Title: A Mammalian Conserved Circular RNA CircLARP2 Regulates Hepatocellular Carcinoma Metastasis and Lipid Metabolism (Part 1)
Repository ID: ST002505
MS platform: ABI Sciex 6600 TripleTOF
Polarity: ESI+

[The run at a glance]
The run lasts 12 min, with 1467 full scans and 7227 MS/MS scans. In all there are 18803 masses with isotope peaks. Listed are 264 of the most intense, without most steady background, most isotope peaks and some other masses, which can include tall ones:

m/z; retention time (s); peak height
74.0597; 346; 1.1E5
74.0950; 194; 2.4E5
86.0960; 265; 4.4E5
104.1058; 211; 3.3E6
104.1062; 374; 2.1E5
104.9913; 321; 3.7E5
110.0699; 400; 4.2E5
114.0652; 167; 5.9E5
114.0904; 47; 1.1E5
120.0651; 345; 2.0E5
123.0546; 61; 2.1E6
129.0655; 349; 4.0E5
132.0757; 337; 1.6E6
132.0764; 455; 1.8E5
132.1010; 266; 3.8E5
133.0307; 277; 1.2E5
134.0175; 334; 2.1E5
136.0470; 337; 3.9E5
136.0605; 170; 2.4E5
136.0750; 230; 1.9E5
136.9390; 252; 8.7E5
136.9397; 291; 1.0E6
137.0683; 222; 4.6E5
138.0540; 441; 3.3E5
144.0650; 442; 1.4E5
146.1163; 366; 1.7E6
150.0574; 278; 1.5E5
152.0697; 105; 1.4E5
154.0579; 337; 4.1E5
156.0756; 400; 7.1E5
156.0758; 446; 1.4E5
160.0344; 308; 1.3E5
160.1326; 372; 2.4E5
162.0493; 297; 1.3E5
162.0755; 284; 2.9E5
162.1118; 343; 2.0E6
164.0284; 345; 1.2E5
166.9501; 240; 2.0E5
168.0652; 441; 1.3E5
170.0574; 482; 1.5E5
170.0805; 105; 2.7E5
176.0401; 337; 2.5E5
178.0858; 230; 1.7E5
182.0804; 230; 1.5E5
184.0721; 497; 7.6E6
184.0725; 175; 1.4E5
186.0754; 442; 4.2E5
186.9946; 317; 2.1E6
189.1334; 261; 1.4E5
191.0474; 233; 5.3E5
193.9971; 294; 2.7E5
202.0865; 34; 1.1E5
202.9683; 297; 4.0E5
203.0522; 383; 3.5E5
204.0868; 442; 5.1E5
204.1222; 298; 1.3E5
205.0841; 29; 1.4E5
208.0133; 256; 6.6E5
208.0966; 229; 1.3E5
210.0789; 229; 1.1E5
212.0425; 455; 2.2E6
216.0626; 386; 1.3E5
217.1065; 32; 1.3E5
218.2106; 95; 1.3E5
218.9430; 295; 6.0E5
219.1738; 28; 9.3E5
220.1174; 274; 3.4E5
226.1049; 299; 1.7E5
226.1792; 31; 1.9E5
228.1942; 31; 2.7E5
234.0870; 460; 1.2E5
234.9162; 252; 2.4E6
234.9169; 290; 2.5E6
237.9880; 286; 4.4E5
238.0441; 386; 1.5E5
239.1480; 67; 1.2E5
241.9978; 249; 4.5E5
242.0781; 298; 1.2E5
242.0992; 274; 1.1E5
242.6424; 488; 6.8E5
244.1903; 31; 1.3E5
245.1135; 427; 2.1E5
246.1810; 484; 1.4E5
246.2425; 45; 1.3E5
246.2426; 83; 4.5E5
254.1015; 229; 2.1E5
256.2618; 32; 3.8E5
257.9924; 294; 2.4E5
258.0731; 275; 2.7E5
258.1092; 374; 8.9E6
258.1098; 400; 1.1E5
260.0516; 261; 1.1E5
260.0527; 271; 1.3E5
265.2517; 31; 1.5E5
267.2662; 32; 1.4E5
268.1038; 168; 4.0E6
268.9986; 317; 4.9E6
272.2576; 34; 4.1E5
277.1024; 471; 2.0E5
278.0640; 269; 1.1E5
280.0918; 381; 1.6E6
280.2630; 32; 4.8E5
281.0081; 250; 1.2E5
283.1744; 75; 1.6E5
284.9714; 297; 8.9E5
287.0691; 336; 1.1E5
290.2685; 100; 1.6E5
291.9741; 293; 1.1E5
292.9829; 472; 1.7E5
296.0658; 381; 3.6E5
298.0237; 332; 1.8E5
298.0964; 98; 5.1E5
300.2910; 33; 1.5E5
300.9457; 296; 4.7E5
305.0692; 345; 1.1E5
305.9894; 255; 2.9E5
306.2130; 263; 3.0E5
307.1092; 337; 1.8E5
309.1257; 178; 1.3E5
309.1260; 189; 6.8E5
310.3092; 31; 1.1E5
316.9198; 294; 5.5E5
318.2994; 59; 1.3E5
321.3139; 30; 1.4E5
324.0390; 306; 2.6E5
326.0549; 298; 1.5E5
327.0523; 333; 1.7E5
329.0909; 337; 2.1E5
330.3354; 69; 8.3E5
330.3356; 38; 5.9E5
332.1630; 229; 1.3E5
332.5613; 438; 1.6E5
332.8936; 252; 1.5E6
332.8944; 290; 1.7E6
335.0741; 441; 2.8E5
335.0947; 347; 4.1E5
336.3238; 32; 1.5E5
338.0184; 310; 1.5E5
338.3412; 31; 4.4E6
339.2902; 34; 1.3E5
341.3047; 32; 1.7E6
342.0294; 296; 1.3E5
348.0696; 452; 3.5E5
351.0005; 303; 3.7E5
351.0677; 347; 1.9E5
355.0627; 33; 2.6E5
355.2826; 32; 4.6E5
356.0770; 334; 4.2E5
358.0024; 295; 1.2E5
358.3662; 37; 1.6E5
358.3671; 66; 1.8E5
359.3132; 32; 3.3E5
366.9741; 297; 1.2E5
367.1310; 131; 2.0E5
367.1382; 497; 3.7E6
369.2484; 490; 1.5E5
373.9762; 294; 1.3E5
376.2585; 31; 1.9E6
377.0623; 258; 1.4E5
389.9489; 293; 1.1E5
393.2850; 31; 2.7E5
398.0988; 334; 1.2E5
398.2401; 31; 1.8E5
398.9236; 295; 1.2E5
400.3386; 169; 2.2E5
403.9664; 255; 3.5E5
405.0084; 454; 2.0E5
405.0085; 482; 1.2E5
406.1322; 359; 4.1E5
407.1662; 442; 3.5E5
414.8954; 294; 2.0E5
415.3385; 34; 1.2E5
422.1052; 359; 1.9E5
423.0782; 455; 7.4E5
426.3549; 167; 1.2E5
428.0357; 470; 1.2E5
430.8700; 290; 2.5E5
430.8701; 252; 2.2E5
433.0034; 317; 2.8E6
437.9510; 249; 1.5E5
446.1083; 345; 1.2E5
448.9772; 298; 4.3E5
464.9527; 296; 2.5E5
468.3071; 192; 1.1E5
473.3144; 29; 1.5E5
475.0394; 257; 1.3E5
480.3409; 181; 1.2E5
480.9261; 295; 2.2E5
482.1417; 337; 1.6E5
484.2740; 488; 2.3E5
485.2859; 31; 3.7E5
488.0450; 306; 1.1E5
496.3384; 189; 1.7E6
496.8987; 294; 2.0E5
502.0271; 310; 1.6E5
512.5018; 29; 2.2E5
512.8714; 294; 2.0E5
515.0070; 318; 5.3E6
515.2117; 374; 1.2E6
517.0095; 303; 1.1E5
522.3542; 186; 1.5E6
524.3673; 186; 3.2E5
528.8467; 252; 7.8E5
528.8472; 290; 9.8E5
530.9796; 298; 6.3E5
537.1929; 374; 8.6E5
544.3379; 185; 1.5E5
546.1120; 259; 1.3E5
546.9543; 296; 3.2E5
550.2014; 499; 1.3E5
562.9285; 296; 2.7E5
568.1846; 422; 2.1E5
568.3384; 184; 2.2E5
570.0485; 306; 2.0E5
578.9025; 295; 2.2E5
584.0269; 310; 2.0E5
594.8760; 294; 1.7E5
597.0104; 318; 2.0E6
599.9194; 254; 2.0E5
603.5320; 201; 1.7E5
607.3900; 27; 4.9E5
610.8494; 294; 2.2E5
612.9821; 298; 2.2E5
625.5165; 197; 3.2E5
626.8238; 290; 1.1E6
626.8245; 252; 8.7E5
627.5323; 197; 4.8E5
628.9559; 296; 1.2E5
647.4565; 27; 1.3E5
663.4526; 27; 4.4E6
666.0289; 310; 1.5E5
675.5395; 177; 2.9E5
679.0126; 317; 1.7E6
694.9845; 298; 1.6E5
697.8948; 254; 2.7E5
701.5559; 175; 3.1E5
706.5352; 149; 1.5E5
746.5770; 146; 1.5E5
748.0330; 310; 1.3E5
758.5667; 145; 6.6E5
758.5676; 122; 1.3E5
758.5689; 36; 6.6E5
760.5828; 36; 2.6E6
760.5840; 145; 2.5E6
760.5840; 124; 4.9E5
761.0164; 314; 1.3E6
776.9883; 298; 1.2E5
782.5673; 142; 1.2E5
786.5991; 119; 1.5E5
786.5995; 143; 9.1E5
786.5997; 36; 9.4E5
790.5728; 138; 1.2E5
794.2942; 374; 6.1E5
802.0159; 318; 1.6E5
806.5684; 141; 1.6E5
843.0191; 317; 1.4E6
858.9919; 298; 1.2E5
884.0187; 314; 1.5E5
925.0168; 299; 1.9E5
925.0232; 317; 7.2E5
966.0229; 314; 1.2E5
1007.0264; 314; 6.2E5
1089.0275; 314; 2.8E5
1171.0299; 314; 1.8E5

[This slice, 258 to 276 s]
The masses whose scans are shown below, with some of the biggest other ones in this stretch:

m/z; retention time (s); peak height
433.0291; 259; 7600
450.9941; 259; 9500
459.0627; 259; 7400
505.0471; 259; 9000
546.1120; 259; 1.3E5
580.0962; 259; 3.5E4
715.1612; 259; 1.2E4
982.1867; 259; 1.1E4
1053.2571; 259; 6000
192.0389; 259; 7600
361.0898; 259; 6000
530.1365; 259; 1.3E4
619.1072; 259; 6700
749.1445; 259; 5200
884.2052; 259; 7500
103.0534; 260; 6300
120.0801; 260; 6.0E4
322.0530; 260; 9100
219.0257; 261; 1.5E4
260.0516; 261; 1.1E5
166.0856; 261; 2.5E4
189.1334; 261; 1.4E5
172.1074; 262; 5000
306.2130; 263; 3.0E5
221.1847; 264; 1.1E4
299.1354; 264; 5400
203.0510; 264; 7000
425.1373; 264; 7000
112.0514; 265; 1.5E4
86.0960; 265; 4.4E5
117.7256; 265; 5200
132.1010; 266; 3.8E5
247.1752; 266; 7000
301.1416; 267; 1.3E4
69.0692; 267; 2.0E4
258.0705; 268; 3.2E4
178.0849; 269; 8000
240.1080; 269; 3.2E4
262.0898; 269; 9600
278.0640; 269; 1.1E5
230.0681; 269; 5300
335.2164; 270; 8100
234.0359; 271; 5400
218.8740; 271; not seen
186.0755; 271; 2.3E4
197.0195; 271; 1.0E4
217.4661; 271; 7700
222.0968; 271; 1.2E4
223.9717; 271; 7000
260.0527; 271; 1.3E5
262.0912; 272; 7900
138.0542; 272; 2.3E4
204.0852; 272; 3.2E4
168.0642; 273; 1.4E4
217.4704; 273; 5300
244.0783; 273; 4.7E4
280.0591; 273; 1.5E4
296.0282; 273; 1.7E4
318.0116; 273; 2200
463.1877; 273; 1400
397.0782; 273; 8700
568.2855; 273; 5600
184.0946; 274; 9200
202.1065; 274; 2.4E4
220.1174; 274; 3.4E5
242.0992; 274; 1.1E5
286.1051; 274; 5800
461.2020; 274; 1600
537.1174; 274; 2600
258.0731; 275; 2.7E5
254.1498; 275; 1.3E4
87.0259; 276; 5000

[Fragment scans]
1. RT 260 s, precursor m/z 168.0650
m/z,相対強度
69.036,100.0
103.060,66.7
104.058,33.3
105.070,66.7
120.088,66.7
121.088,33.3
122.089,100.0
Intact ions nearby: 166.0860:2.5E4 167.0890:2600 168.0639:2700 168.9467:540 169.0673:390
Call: Ion formula probably C8H10NO3+. This scan alone may not settle the call. Much of the strong signal is not assigned to this ion.

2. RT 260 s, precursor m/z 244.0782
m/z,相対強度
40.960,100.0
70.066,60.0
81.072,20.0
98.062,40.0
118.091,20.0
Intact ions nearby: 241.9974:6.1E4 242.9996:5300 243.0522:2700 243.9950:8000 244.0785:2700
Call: Ion formula C8H15NNaO6+; adduct and structure open. Another ion of the same compound would help confirm this. Much of the strong signal is not assigned to this ion. The spectrum may be mixed.

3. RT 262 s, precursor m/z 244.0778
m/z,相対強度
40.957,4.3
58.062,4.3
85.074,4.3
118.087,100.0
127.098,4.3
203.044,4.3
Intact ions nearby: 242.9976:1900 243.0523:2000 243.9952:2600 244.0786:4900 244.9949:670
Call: Ion C8H15NNaO6+, likely [M+Na]+ of C8H15NO6; structure open. (p = 0.91) Class: Organooxygen compounds. Another ion of the same compound would help confirm this.

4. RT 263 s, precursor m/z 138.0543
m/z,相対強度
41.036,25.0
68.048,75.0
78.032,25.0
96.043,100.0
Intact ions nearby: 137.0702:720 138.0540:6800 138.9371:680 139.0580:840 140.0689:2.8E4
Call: Ion formula C7H8NO2+; adduct and structure open. May be an in-source fragment. Much of the strong signal is not assigned to this ion.

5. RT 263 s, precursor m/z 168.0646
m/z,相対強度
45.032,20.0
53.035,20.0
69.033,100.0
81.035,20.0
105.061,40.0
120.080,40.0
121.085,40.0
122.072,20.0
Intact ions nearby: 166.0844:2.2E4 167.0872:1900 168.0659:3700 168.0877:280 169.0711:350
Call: Fragment formulas: 69.033 C4H5O+, 45.032 C2H5O+. Ion formula probably C8H10NO3+.

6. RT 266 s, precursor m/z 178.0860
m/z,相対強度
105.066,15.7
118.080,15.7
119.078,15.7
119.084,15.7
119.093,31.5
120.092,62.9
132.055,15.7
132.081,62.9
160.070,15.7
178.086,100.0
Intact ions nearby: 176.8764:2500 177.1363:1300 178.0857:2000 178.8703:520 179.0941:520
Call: Precursor loses CH2O2 to 132.081. By mass alone: 132.081 C9H10N+.

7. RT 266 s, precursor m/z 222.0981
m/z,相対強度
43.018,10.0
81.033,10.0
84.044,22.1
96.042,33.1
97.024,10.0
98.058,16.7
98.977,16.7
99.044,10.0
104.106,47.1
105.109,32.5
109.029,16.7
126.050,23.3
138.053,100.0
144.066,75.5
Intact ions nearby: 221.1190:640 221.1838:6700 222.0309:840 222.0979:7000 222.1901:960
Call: Elutes with scan 3, and the two masses fit one molecule, C8H15NO6, as [M+Na]+ there and [M+H]+ here. Assigned product ions: 144.066 C6H10NO3+, 104.106 C5H14NO+, 84.044 C4H6NO+. Tentatively N-acetylglucosamine, CC(=O)NC1C(O)OC(CO)C(O)C1O or a related isomer (C8H15NO6, [M+H]+). (p = 0.51).
Chance of each structure for C8H15NO6 [M+H]+: N-acetylglucosamine, CC(=O)NC1C(O)OC(CO)C(O)C1O, p=18%; other, p=82%

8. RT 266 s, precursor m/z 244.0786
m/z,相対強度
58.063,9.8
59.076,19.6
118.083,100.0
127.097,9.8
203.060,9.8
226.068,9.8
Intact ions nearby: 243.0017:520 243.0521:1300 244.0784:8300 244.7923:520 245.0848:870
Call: Appears at about the same time as scan 7, and the two masses fit one molecule, C8H15NO6, as [M+H]+ there and [M+Na]+ here. The ion is then C8H15NNaO6+.

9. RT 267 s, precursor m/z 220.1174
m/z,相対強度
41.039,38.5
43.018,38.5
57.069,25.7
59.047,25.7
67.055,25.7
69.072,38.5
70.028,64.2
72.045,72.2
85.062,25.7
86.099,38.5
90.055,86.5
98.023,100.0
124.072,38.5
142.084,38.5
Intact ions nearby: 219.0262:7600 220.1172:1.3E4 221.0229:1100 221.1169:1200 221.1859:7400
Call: Assigned ions: 98.023 C4H4NO2+, 90.055 C3H8NO2+. Level 3: C9H17NO5 | [M+H]+ | pantothenic acid or isomer | CC(C)(CO)C(O)C(=O)NCCC(=O)O. Compound class: Organic oxygen compounds > Organooxygen compounds.

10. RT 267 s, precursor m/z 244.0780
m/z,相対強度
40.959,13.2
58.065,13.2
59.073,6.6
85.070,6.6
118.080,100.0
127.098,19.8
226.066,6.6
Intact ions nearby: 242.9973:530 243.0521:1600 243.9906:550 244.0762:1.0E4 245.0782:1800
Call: Elutes with scan 7, and the two masses fit one molecule, C8H15NO6, as [M+H]+ there and [M+Na]+ here. The ion is then C8H15NNaO6+.

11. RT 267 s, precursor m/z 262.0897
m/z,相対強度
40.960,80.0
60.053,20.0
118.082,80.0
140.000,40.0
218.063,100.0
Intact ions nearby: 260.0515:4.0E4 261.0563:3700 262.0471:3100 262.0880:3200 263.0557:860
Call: Ion formula probably C9H13N5NaO3+. Another ion of the same compound would help confirm this. The spectrum may be mixed.

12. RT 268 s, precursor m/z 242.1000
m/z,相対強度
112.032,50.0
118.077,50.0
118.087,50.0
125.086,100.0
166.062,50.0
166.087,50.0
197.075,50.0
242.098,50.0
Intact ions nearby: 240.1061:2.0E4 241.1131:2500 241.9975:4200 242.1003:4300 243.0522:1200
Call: Appears at about the same time as scan 9, and the two masses fit one molecule, C9H17NO5, as [M+H]+ there and [M+Na]+ here. So this ion is probably C9H17NNaO5+.

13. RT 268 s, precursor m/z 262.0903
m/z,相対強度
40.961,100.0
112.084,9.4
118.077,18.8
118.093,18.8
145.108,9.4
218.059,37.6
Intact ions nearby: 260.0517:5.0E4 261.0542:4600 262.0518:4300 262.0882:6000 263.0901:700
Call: Ion formula probably C9H13N5NaO3+. Another ion of the same compound would help confirm this. Much of the strong signal is not assigned to this ion.

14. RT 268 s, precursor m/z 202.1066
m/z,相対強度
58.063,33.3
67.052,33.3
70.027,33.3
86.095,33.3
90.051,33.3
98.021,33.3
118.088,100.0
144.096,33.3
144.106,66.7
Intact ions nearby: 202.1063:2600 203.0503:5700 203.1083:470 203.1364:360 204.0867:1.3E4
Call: Comes out with scan 9, and together they fit one molecule, C9H17NO5, as [M+H]+ there and [M+H-H2O]+ here. The ion is then C9H16NO4+.

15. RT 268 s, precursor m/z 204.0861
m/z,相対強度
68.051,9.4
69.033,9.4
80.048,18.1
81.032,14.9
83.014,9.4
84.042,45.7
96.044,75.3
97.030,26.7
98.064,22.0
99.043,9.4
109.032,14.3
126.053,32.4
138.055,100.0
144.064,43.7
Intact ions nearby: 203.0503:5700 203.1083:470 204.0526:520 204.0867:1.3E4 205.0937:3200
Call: Elutes with scan 7, and the two masses fit one molecule, C8H15NO6, as [M+H]+ there and [M+H-H2O]+ here. That would make the ion C8H14NO5+.

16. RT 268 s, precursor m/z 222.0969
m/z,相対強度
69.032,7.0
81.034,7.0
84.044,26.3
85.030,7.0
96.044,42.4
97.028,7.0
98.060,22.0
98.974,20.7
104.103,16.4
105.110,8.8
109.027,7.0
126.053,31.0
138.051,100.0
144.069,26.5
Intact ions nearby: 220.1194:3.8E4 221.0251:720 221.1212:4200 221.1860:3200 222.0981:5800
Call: Appears at about the same time as scan 3, and together they fit one molecule, C8H15NO6, as [M+Na]+ there and [M+H]+ here. That would make the ion C8H16NO6+.
Chance of each structure for C8H15NO6 [M+H]+: N-acetylglucosamine, CC(=O)NC1C(O)OC(CO)C(O)C1O, p=36%; N-Acetyl-D-Mannosamine, CC(=O)NC(C=O)C(O)C(O)C(O)CO, p=11%; CC(=O)NC(C(=O)C(O)CO)C(O)CO, p=4%; other, p=49%

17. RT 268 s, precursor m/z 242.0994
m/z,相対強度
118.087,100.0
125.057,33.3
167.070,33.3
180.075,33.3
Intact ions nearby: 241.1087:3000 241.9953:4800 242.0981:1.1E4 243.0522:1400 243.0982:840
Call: Appears at about the same time as scan 9, and the two masses fit one molecule, C9H17NO5, as [M+H]+ there and [M+Na]+ here. The ion is then C9H17NNaO5+.

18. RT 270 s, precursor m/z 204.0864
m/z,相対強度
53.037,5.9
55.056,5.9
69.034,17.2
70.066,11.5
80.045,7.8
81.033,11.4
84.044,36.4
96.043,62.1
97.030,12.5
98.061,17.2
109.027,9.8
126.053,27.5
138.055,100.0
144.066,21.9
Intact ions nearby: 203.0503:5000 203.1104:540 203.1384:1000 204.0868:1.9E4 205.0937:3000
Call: Elutes with scan 7, and the two masses fit one molecule, C8H15NO6, as [M+H]+ there and [M+H-H2O]+ here. Fragments: 144.066 C6H10NO3+, 138.055 C7H8NO2+, 84.044 C4H6NO+, 69.034 C4H5O+. Neutral formula C8H15NO6 ([M+H-H2O]+); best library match N-acetylglucosamine, SMILES C1(O)C(CO)OC(O)C(NC(C)=O)C1O. The spectrum does not separate it from N-Acetyl-D-Mannosamine (CC(=O)NC(C=O)C(O)C(O)C(O)CO). Class: Organic oxygen compounds / Organooxygen compounds.

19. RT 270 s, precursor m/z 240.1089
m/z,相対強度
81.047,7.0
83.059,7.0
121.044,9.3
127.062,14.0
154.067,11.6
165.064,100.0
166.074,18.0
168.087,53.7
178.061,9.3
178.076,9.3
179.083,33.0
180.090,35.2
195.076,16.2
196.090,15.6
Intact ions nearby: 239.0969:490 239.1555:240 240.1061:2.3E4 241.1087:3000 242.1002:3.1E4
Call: Comes out with scan 11, and together they fit one molecule, C9H13N5O3, as [M+Na]+ there and [M+H]+ here. Fragment formulas: 168.087 C6H10N5O+, 127.062 C4H7N4O+. [M+H]+ of C9H13N5O3. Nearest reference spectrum Dihydrobiopterin, CC(O)C(O)C1=Nc2c(O)nc(=N)[nH]c2NC1; the fit is partial, so an isomer is as likely. Belongs to Pteridines and derivatives.

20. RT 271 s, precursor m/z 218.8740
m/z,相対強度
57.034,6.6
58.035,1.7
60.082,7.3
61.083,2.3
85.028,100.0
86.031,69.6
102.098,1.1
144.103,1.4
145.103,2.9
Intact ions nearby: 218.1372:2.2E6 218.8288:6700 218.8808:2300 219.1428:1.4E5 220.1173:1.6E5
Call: Unknown.

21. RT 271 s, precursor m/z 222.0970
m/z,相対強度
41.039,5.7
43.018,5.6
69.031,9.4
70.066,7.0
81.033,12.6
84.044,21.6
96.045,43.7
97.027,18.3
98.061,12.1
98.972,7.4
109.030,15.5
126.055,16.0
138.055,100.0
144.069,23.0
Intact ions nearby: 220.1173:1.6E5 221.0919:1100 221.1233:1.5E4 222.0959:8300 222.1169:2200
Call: Comes out with scan 18, and together they fit one molecule, C8H15NO6, as [M+H-H2O]+ there and [M+H]+ here. That would make the ion C8H16NO6+.
Chance of each structure for C8H15NO6 [M+H]+: N-acetylglucosamine, CC(=O)NC1C(O)OC(CO)C(O)C1O, p=37%; N-Acetyl-D-Mannosamine, CC(=O)NC(C=O)C(O)C(O)C(O)CO, p=11%; CC(=O)NC(C(=O)C(O)CO)C(O)CO, p=4%; other, p=48%

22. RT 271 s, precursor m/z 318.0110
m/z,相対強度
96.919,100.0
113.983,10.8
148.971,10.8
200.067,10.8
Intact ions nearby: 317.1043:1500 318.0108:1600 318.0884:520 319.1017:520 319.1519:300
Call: Likely inorganic or metal-containing ion. (p = 0.65)

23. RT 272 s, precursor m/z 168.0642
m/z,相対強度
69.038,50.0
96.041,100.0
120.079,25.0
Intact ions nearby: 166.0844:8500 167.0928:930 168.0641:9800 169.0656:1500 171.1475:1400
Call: Ion formula C8H10NO3+; adduct and structure open. This scan alone may not settle the call. Much of the strong signal is not assigned to this ion.

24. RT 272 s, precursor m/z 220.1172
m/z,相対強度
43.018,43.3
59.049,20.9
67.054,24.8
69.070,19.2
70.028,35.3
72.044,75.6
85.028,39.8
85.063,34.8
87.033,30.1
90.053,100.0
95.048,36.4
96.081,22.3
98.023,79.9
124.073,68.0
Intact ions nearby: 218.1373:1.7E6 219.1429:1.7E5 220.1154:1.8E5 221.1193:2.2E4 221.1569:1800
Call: Assigned product ions: 98.023 C4H4NO2+, 90.053 C3H8NO2+, 72.044 C3H6NO+, 43.018 C2H3O+. Neutral formula C9H17NO5 ([M+H]+); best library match pantothenic acid, SMILES CC(C)(CO)C(O)C(=O)NCCC(=O)O. Compound class: Organic oxygen compounds / Organooxygen compounds.

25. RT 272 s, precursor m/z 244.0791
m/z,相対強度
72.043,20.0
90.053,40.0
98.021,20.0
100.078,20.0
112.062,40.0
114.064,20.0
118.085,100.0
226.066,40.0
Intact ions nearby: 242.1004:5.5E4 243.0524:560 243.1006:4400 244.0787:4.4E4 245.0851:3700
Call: Appears at about the same time as scan 7, and the two masses fit one molecule, C8H15NO6, as [M+H]+ there and [M+Na]+ here. That would make the ion C8H15NNaO6+.

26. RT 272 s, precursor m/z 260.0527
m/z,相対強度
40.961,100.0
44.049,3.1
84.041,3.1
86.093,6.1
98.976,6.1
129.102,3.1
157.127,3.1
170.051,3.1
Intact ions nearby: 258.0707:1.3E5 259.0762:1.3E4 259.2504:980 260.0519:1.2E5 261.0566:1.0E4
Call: Comes out with scan 7, and the two masses fit one molecule, C8H15NO6, as [M+H]+ there and [M+K]+ here. So this ion is probably C8H15KNO6+.

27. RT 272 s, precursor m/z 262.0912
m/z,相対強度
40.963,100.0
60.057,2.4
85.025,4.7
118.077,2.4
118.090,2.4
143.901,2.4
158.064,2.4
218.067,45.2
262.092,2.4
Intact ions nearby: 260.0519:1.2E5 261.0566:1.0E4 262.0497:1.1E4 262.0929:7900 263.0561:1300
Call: Ion formula C9H13N5NaO3+; adduct and structure open. Another ion of the same compound would help confirm this. Much of the strong signal is not assigned to this ion. The spectrum may be mixed.

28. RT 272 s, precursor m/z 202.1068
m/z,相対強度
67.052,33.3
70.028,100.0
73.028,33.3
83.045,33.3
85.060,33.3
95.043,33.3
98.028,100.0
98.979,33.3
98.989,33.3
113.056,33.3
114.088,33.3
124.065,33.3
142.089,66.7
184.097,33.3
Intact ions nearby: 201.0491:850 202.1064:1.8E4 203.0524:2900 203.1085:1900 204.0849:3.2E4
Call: Appears at about the same time as scan 24, and together they fit one molecule, C9H17NO5, as [M+H]+ there and [M+H-H2O]+ here. The ion is then C9H16NO4+.

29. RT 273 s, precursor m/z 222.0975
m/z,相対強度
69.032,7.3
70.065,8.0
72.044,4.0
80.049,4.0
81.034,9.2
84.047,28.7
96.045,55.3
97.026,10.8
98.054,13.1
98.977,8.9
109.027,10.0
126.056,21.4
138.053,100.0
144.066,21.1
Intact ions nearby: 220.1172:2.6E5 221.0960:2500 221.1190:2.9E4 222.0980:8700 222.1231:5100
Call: Appears at about the same time as scan 18, and the two masses fit one molecule, C8H15NO6, as [M+H-H2O]+ there and [M+H]+ here. That would make the ion C8H16NO6+.
Chance of each structure for C8H15NO6 [M+H]+: N-acetylglucosamine, CC(=O)NC1C(O)OC(CO)C(O)C1O, p=37%; N-Acetyl-D-Mannosamine, CC(=O)NC(C=O)C(O)C(O)C(O)CO, p=11%; CC(=O)NC(C(=O)C(O)CO)C(O)CO, p=4%; other, p=48%

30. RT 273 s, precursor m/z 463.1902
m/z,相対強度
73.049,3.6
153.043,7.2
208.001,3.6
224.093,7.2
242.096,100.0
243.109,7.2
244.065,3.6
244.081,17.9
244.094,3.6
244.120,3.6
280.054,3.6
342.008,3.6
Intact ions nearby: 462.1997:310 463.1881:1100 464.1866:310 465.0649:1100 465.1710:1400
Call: Candidate ion formulas, none certain: C19H31N2O11+ 0.14.

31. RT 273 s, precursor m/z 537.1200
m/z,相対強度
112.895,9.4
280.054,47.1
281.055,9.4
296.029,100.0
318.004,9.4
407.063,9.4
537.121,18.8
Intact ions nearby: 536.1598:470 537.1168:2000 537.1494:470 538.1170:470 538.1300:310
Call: Candidate ion formulas, none certain: C22H26NaO14+ 0.17.

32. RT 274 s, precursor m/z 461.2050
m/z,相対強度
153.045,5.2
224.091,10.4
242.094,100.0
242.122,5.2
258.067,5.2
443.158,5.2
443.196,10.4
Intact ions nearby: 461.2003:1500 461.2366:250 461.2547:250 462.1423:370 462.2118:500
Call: Precursor loses H2O to 443.196. Candidate ion formulas, none certain: C19H33N4O7S+ 0.11.

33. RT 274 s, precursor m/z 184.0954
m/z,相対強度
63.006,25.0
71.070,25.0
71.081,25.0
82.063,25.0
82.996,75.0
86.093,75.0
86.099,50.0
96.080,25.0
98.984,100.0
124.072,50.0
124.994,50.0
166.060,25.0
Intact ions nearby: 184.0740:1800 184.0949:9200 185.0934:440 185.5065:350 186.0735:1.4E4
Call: Ion formula probably C9H14NO3+. Another ion of the same compound would help confirm this. Much of the strong signal is not assigned to this ion.

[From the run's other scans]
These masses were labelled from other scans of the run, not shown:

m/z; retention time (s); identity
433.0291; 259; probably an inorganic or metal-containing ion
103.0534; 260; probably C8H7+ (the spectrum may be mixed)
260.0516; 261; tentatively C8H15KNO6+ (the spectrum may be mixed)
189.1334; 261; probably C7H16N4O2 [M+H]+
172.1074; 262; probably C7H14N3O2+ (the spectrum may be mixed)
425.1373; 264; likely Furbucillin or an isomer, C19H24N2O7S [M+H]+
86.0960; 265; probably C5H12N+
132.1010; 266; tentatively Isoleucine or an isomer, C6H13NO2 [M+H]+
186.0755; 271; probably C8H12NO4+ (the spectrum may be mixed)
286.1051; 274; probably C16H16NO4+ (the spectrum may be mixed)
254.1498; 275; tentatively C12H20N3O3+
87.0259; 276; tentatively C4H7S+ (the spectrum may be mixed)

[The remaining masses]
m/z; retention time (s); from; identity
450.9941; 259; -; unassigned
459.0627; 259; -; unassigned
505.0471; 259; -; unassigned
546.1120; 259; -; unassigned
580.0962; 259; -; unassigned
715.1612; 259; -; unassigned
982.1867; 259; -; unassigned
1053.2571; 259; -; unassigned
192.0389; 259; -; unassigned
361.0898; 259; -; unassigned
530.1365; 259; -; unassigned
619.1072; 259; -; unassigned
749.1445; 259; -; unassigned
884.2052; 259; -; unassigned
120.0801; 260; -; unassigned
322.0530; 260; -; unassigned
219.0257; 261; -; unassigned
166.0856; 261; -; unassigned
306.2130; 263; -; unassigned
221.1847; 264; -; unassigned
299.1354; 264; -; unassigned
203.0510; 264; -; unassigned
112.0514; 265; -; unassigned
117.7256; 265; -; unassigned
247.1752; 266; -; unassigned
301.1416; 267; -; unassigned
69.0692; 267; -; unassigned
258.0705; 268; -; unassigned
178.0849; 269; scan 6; unassigned
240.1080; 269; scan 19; tentatively Dihydrobiopterin or an isomer, C9H13N5O3 [M+H]+
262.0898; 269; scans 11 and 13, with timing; probably [M+Na]+ of the molecule that gives 240.1080 (tentatively Dihydrobiopterin or an isomer)
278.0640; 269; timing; probably [M+K]+ of the molecule that gives 240.1080 (tentatively Dihydrobiopterin or an isomer)
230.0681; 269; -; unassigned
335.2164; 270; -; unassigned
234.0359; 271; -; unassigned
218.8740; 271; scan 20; unassigned
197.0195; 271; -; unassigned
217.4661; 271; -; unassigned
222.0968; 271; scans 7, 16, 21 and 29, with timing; probably [M+H]+ of the molecule that gives 204.0852 (putatively N-acetylglucosamine or an isomer)
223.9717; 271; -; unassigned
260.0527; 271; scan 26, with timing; probably [M+K]+ of the molecule that gives 244.0783 (C8H15NO6)
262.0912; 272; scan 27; probably C9H13N5NaO3+ (the spectrum may be mixed)
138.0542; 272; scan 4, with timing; C7H8NO2+, probably an in-source fragment of the molecule that gives 204.0852 (putatively N-acetylglucosamine or an isomer)
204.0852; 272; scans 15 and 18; putatively N-acetylglucosamine or an isomer, C8H15NO6 [M+H-H2O]+
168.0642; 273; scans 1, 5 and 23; tentatively C8H10NO3+ (the spectrum may be mixed)
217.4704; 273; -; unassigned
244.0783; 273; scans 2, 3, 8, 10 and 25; probably C8H15NO6 [M+Na]+
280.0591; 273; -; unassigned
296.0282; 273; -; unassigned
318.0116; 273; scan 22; probably an inorganic or metal-containing ion
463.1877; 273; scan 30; unassigned
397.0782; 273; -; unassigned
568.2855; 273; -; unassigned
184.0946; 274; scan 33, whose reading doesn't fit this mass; unassigned
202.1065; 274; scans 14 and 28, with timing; probably [M+H-H2O]+ of the molecule that gives 220.1174 (putatively pantothenic acid)
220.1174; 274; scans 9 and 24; putatively pantothenic acid, C9H17NO5 [M+H]+
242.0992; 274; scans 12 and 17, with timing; probably [M+Na]+ of the molecule that gives 220.1174 (putatively pantothenic acid)
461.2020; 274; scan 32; unassigned
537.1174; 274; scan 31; unassigned
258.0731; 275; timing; probably [M+K]+ of the molecule that gives 220.1174 (putatively pantothenic acid)

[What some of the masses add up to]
- At 269 s, 3 masses probably come from one molecule, tentatively Dihydrobiopterin or an isomer (C9H13N5O3): 240.1080 [M+H]+, 262.0898 [M+Na]+ and 278.0640 [M+K]+.
- At 272 s, 3 masses probably come from one molecule, putatively N-acetylglucosamine or an isomer (C8H15NO6): 204.0852 [M+H-H2O]+, 222.0968 [M+H]+ and 138.0542 fragment.
- At 273 s, 2 masses probably come from one molecule, C8H15NO6: 244.0783 [M+Na]+ and 260.0527 [M+K]+.
- At 274 s, 4 masses probably come from one molecule, putatively pantothenic acid (C9H17NO5): 220.1174 [M+H]+, 242.0992 [M+Na]+, 258.0731 [M+K]+ and 202.1065 [M+H-H2O]+.